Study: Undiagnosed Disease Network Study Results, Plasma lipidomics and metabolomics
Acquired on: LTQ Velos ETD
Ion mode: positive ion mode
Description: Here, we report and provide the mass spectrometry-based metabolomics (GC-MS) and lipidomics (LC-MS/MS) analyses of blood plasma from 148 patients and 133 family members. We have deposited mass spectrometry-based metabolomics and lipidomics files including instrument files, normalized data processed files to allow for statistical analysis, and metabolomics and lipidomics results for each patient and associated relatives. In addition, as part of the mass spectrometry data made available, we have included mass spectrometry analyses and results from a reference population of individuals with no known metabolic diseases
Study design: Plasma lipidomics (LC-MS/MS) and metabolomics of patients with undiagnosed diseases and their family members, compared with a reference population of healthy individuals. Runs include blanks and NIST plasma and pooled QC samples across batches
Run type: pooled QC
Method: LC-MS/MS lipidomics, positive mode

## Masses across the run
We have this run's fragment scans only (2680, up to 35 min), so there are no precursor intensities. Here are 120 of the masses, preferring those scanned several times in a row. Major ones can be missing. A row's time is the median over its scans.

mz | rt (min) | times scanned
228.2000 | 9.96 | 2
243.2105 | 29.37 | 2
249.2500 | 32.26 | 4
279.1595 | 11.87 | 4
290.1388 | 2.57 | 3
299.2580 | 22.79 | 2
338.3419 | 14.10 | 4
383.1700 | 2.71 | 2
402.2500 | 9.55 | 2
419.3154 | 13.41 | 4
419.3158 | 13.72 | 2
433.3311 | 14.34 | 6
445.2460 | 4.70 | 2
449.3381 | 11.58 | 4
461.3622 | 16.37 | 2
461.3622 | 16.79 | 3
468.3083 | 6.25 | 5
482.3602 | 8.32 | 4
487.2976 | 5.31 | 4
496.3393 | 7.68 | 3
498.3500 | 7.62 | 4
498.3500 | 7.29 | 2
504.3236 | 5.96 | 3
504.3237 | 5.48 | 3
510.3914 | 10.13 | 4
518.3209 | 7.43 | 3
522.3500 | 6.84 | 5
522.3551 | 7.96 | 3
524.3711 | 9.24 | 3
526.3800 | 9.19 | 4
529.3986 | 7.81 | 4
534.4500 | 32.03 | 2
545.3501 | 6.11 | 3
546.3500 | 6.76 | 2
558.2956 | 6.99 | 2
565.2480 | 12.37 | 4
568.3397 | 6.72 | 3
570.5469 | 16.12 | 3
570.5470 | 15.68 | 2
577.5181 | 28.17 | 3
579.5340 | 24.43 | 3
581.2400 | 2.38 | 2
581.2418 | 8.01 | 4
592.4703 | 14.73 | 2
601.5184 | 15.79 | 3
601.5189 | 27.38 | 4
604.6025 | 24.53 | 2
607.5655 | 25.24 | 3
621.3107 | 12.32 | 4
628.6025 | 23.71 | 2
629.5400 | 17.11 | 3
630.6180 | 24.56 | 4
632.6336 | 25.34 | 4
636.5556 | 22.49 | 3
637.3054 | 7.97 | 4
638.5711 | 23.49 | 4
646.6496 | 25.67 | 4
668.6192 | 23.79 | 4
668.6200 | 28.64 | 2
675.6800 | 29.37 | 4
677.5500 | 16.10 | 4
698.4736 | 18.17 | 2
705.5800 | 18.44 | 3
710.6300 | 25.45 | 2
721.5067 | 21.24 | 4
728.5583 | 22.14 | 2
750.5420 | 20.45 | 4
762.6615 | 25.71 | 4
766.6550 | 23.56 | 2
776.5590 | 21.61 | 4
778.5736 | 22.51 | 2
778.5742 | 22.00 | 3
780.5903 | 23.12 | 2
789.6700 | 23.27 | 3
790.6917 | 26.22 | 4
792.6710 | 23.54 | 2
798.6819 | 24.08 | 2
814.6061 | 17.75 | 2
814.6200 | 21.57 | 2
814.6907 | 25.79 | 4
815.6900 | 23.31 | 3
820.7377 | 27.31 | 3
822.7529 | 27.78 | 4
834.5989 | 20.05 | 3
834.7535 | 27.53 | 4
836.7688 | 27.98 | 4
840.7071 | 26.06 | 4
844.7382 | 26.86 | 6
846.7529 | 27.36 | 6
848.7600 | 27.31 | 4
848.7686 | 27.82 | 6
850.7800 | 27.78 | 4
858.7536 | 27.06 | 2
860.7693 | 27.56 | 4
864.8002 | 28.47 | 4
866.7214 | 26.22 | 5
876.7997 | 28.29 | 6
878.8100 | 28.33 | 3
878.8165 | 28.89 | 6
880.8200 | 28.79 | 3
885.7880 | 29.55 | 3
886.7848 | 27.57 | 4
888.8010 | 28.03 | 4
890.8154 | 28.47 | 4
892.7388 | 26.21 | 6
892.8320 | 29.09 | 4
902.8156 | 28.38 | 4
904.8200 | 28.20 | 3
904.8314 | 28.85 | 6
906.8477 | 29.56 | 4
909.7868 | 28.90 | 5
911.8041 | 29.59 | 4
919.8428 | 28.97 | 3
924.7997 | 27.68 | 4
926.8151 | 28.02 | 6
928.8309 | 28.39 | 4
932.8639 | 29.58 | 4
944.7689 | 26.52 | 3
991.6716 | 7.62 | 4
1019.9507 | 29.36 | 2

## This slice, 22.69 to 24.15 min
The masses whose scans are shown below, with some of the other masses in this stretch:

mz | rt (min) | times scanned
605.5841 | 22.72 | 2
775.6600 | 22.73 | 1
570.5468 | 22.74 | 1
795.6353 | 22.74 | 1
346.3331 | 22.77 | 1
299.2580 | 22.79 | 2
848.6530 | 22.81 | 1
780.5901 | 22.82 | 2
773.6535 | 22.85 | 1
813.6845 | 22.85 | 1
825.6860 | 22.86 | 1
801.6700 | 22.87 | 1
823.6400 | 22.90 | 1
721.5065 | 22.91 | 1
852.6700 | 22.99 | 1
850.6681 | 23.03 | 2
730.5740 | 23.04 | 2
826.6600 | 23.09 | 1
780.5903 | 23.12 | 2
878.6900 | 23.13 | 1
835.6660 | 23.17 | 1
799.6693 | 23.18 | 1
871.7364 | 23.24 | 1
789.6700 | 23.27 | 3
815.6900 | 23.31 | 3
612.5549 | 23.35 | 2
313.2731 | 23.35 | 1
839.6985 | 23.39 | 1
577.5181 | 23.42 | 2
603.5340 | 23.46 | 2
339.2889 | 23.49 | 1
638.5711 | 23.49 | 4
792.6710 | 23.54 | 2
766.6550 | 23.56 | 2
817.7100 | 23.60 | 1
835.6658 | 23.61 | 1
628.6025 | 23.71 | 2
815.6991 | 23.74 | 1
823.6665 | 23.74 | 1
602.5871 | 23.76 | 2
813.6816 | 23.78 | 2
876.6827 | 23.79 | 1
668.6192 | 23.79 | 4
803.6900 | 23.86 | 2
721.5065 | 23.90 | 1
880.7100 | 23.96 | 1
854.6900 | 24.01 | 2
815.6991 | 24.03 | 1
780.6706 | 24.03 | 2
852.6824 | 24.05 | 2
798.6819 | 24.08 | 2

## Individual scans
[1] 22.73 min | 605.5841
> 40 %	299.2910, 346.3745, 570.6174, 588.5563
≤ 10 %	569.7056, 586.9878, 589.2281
Reads as inorganic or metal-containing ion. A better scan would help confirm this.

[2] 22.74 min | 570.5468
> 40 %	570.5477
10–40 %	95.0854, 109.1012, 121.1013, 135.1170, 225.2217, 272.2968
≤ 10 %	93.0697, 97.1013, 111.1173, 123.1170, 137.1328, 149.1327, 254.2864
Fragments with one fitting formula: 149.1327 C11H17+, 137.1328 C10H17+, 135.1170 C10H15+, 123.1170 C9H15+, 121.1013 C9H13+, 111.1173 C8H15+, 109.1012 C8H13+, 97.1013 C7H13+, 95.0854 C7H11+, 93.0697 C7H9+. No formula scored well. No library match.

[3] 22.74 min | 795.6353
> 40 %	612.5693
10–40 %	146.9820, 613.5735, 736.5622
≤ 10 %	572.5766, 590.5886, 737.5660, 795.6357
C44H89N2NaO6P+; most likely C44H89N2O6P as [M+Na]+. No structure assigned. Class: Sphingolipids.
Fragment ions: 146.9820 C2H5NaO4P+; 736.5622 C41H80NNaO6P+ (loss of C3H9N); 795.6357 C44H89N2NaO6P+ precursor

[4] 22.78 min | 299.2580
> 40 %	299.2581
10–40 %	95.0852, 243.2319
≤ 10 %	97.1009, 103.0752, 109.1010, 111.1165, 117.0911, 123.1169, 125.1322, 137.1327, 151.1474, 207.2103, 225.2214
Composition C18H35O3+; not identified further. Class: Glycerolipids.
Fragment ions: 95.0852 C7H11+; 97.1009 C7H13+; 103.0752 C5H11O2+; 109.1010 C8H13+; 111.1165 C8H15+; 117.0911 C6H13O2+; 123.1169 C9H15+; 125.1322 C9H17+; 137.1327 C10H17+; 151.1474 C11H19+; 207.2103 C15H27+ (loss of C3H8O3); 225.2214 C15H29O+ (loss of C3H6O2); 243.2319 C15H31O2+ (loss of C3H4O); 299.2581 C18H35O3+ precursor

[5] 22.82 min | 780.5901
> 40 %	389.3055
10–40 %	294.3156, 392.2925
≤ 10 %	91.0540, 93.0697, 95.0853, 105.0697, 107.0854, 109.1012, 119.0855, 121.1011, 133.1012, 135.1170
Composition C45H83NO7P+; not identified further. Class: Glycerophospholipids.
Fragment ions: 95.0853 C7H11+; 121.1011 C9H13+; 294.3156 C20H40N+; 389.3055 C25H41O3+; 392.2925 C20H43NO4P+

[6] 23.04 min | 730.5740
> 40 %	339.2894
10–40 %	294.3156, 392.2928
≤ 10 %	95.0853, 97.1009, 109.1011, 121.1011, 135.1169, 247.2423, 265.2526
Composition C41H81NO7P+; not identified further. Class: Glycerophospholipids.
Fragment ions: 294.3156 C20H40N+; 339.2894 C21H39O3+; 392.2928 C20H43NO4P+

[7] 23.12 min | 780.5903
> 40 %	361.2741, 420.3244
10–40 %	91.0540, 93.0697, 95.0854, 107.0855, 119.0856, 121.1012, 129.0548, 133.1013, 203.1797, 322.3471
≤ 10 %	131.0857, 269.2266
Composition C45H83NO7P+; not identified further. Class: Glycerophospholipids.
Fragment ions: 91.0540 C7H7+; 93.0697 C7H9+; 95.0854 C7H11+; 107.0855 C8H11+; 119.0856 C9H11+; 121.1012 C9H13+; 129.0548 C6H9O3+; 131.0857 C10H11+; 133.1013 C10H13+; 203.1797 C15H23+; 269.2266 C20H29+; 322.3471 C22H44N+; 361.2741 C23H37O3+

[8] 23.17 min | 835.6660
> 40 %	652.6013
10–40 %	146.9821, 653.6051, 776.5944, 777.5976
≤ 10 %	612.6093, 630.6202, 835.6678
C47H93N2NaO6P+; most likely C47H93N2O6P as [M+Na]+. No structure assigned. Class: Sphingolipids.
Fragment ions: 146.9821 C2H5NaO4P+; 776.5944 C44H84NNaO6P+ (loss of C3H9N); 835.6678 C47H93N2NaO6P+ precursor

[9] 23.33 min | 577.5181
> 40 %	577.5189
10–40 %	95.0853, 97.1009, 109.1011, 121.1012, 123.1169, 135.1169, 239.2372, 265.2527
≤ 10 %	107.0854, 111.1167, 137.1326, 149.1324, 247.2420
Composition C37H69O4+; not identified further. Class: Glycerolipids.
Fragment ions: 95.0853 C7H11+; 97.1009 C7H13+; 107.0854 C8H11+; 109.1011 C8H13+; 111.1167 C8H15+; 121.1012 C9H13+; 123.1169 C9H15+; 135.1169 C10H15+; 137.1326 C10H17+; 149.1324 C11H17+; 239.2372 C16H31O+; 247.2420 C18H31+; 265.2527 C18H33O+; 577.5189 C37H69O4+ precursor

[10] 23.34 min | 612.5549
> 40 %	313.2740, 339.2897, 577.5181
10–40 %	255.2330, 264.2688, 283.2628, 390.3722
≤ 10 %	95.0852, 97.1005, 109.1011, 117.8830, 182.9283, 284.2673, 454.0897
Composition C37H74NO5+; not identified further. Class: Glycerolipids.
Fragment ions: 95.0852 C7H11+; 97.1005 C7H13+; 109.1011 C8H13+; 264.2688 C18H34N+; 283.2628 C18H35O2+; 313.2740 C19H37O3+; 339.2897 C21H39O3+; 577.5181 C37H69O4+ (loss of H2O + NH3)

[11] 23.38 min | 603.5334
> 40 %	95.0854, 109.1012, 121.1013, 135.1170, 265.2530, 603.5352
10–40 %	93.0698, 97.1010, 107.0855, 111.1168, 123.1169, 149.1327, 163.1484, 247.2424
Composition C39H71O4+; not identified further. Class: Glycerolipids.
Fragment ions: 93.0698 C7H9+; 95.0854 C7H11+; 97.1010 C7H13+; 107.0855 C8H11+; 109.1012 C8H13+; 111.1168 C8H15+; 121.1013 C9H13+; 123.1169 C9H15+; 135.1170 C10H15+; 149.1327 C11H17+; 163.1484 C12H19+; 247.2424 C18H31+; 265.2530 C18H33O+; 603.5352 C39H71O4+ precursor

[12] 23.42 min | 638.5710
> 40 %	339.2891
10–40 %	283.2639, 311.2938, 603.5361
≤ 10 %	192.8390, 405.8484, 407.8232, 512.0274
Fragments are those of a diacylglycerol. Mass fits DG 18:1_18:1, C39H72O5, as [M+NH4]+. Chain lengths come from the fragments; sn-positions and double-bond positions are open.
Fragment ions: 283.2639 C18H35O2+; 311.2938 C20H39O2+; 339.2891 C21H39O3+; 603.5361 C39H71O4+ (loss of H2O + NH3)

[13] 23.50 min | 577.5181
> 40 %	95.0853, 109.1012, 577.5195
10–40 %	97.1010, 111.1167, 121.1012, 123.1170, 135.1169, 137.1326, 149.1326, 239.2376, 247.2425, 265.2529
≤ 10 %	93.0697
Composition C37H69O4+; not identified further. Class: Glycerolipids.
Fragment ions: 93.0697 C7H9+; 95.0853 C7H11+; 97.1010 C7H13+; 109.1012 C8H13+; 111.1167 C8H15+; 121.1012 C9H13+; 123.1170 C9H15+; 135.1169 C10H15+; 137.1326 C10H17+; 149.1326 C11H17+; 239.2376 C16H31O+; 247.2425 C18H31+; 265.2529 C18H33O+; 577.5195 C37H69O4+ precursor

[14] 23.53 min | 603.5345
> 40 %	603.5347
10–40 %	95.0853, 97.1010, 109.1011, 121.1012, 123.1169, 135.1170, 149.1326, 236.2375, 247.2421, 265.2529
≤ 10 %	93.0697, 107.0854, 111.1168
C39H71O4+; most likely C39H72O5 as [M+H-H2O]+. No structure assigned. Class: Glycerolipids.
Fragment ions: 93.0697 C7H9+; 95.0853 C7H11+; 97.1010 C7H13+; 107.0854 C8H11+; 109.1011 C8H13+; 111.1168 C8H15+; 121.1012 C9H13+; 123.1169 C9H15+; 135.1170 C10H15+; 149.1326 C11H17+; 247.2421 C18H31+; 265.2529 C18H33O+; 603.5347 C39H71O4+ precursor

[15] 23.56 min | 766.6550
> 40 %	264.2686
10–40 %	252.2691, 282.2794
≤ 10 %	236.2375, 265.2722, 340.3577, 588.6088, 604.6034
C46H88NO7+; most likely C46H89NO8 as [M+H-H2O]+. No structure assigned. Class: Sphingolipids.
Fragment ions: 252.2691 C17H34N+; 264.2686 C18H34N+; 282.2794 C18H36NO+; 588.6088 C40H78NO+

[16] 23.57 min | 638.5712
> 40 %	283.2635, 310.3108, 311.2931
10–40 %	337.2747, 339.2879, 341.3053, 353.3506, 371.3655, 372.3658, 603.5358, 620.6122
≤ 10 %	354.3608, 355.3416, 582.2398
Composition C39H76NO5+; not identified further. Class: Glycerolipids.
Fragment ions: 283.2635 C18H35O2+; 310.3108 C20H40NO+; 311.2931 C20H39O2+; 337.2747 C21H37O3+; 339.2879 C21H39O3+; 341.3053 C21H41O3+; 603.5358 C39H71O4+ (loss of H2O + NH3)

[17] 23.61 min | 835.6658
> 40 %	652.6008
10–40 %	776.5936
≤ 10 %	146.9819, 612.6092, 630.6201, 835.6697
[M+Na]+ of SM 42:2;O2, C47H93N2O6P.
Fragment ions: 146.9819 C2H5NaO4P+; 776.5936 C44H84NNaO6P+ (loss of C3H9N); 835.6697 C47H93N2NaO6P+ precursor

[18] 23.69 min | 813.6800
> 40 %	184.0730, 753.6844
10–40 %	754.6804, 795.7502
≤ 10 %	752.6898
Level 3: SM 42:2;O2 | C47H93N2O6P | [M+H]+.
Fragment ions: 184.0730 C5H15NO4P+

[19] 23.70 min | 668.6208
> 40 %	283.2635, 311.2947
Ion formula probably C41H82NO5+.
Fragment ions: 283.2635 C18H35O2+; 311.2947 C20H39O2+

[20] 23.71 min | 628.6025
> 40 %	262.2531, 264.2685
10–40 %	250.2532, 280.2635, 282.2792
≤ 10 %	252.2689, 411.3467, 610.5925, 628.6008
Lipid: Cer 42:3;O2 (C42H79NO3, [M+H-H2O]+).
Fragment ions: 250.2532 C17H32N+; 252.2689 C17H34N+; 262.2531 C18H32N+; 264.2685 C18H34N+; 280.2635 C18H34NO+; 282.2792 C18H36NO+; 610.5925 C42H76NO+ (loss of H2O); 628.6008 C42H78NO2+ precursor

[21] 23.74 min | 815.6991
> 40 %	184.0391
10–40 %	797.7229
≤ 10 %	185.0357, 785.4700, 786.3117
Composition C47H96N2O6P+; not identified further.

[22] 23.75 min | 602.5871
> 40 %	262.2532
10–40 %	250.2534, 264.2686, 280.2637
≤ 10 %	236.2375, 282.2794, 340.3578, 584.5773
Composition C40H76NO2+; not identified further. Class: Fatty Acyls.
Fragment ions: 236.2375 C16H30N+; 250.2534 C17H32N+; 262.2532 C18H32N+; 264.2686 C18H34N+; 280.2637 C18H34NO+

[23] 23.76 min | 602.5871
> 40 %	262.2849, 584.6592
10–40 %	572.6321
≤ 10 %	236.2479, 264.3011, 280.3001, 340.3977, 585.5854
Composition C40H76NO2+; not identified further. A better scan would help confirm this. Much of the strong signal is not assigned to this ion.

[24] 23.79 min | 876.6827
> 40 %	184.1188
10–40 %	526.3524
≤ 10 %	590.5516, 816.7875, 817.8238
Ion formula probably C52H95NO7P+. A better scan would help confirm this. Much of the strong signal is not assigned to this ion.

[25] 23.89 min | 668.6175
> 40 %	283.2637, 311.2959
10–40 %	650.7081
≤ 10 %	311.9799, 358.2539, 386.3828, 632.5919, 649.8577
Composition C41H82NO5+; not identified further.

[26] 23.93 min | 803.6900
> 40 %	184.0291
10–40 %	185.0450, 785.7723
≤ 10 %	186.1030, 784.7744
Tentatively the lipid SM 41:1;O2 (C46H93N2O6P, [M+H]+). The selected precursor is its M+2 isotope peak.

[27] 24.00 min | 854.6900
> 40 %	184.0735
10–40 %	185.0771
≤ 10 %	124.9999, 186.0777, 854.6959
Probably PC O-42:4, C50H94NO7P, as [M+H]+. The selected precursor is its M+2 isotope peak.

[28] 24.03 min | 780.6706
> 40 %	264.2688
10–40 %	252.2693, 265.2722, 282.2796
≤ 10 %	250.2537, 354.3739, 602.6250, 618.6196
C47H90NO7+; most likely C47H91NO8 as [M+H-H2O]+. No structure assigned. Class: Sphingolipids.
Fragment ions: 250.2537 C17H32N+; 252.2693 C17H34N+; 264.2688 C18H34N+; 282.2796 C18H36NO+; 602.6250 C41H80NO+

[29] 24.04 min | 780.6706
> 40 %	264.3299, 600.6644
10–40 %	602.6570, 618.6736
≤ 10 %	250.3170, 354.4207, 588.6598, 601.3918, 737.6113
Composition C47H90NO7+; not identified further. A better scan would help confirm this.

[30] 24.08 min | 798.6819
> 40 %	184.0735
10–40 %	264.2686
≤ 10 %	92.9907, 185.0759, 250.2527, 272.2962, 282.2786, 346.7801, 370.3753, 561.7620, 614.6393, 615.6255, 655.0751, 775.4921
HexCer 18:1;O2/23:0, C47H91NO8, [M+H]+; hexosylceramide by its class-specific fragments.
Fragment ions: 264.2686 C18H34N+; 282.2786 C18H36NO+

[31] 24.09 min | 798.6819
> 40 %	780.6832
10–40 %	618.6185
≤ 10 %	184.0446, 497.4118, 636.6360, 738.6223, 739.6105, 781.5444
Composition C47H92NO8+; not identified further. A better scan would help confirm this.

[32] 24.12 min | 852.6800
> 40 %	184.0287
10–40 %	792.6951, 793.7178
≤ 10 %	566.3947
Ion formula probably C50H95NO7P+. A better scan would help confirm this.
Fragment ions: 184.0287 C8H9O3P+•

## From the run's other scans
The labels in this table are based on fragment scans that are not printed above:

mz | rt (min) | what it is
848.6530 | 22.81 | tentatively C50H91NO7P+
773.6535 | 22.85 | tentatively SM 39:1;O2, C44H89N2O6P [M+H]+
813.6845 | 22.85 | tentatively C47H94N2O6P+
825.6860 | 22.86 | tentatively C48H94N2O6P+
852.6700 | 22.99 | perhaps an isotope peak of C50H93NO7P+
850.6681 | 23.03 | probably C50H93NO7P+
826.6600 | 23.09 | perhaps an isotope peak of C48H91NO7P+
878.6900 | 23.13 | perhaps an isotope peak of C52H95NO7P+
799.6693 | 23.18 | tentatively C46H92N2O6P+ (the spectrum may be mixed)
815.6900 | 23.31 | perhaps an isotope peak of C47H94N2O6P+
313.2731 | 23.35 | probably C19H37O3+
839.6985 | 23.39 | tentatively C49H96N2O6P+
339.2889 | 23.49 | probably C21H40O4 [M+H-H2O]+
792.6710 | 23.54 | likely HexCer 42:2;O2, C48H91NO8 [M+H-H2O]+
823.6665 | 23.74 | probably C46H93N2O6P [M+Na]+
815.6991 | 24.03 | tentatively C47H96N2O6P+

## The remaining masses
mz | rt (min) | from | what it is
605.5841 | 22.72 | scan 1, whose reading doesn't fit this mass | not assigned
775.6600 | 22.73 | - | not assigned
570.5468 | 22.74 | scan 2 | not assigned
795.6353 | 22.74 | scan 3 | probably C44H89N2O6P [M+Na]+
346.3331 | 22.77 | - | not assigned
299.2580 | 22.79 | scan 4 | C18H35O3+
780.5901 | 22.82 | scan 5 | C45H83NO7P+
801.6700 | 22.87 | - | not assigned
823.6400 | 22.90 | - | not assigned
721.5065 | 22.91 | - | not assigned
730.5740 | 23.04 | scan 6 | C41H81NO7P+
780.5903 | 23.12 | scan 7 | C45H83NO7P+
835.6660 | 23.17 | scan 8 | probably C47H93N2O6P [M+Na]+
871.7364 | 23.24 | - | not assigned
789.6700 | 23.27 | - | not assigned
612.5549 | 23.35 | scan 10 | C37H74NO5+
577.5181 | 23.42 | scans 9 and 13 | C37H69O4+
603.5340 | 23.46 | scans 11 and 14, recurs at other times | probably C39H72O5 [M+H-H2O]+ (perhaps background, or a peak's tail)
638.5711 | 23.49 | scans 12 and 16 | DG 18:1_18:1, C39H72O5 [M+NH4]+
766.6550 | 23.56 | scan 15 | probably C46H89NO8 [M+H-H2O]+
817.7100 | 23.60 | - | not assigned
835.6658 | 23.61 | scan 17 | SM 42:2;O2, C47H93N2O6P [M+Na]+
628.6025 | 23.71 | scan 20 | Cer 42:3;O2, C42H79NO3 [M+H-H2O]+
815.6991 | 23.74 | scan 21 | probably C47H96N2O6P+
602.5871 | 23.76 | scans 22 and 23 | C40H76NO2+
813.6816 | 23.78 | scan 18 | SM 42:2;O2, C47H93N2O6P [M+H]+
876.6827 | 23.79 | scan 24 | tentatively C52H95NO7P+ (the spectrum may be mixed)
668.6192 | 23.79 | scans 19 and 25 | tentatively C41H82NO5+
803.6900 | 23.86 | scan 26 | perhaps an isotope peak of C46H94N2O6P+
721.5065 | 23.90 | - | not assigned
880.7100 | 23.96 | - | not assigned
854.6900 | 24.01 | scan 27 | perhaps an isotope peak of C50H95NO7P+
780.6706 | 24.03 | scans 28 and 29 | probably C47H91NO8 [M+H-H2O]+
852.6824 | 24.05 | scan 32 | tentatively C50H95NO7P+
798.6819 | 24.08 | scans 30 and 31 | HexCer 18:1;O2/23:0, C47H91NO8 [M+H]+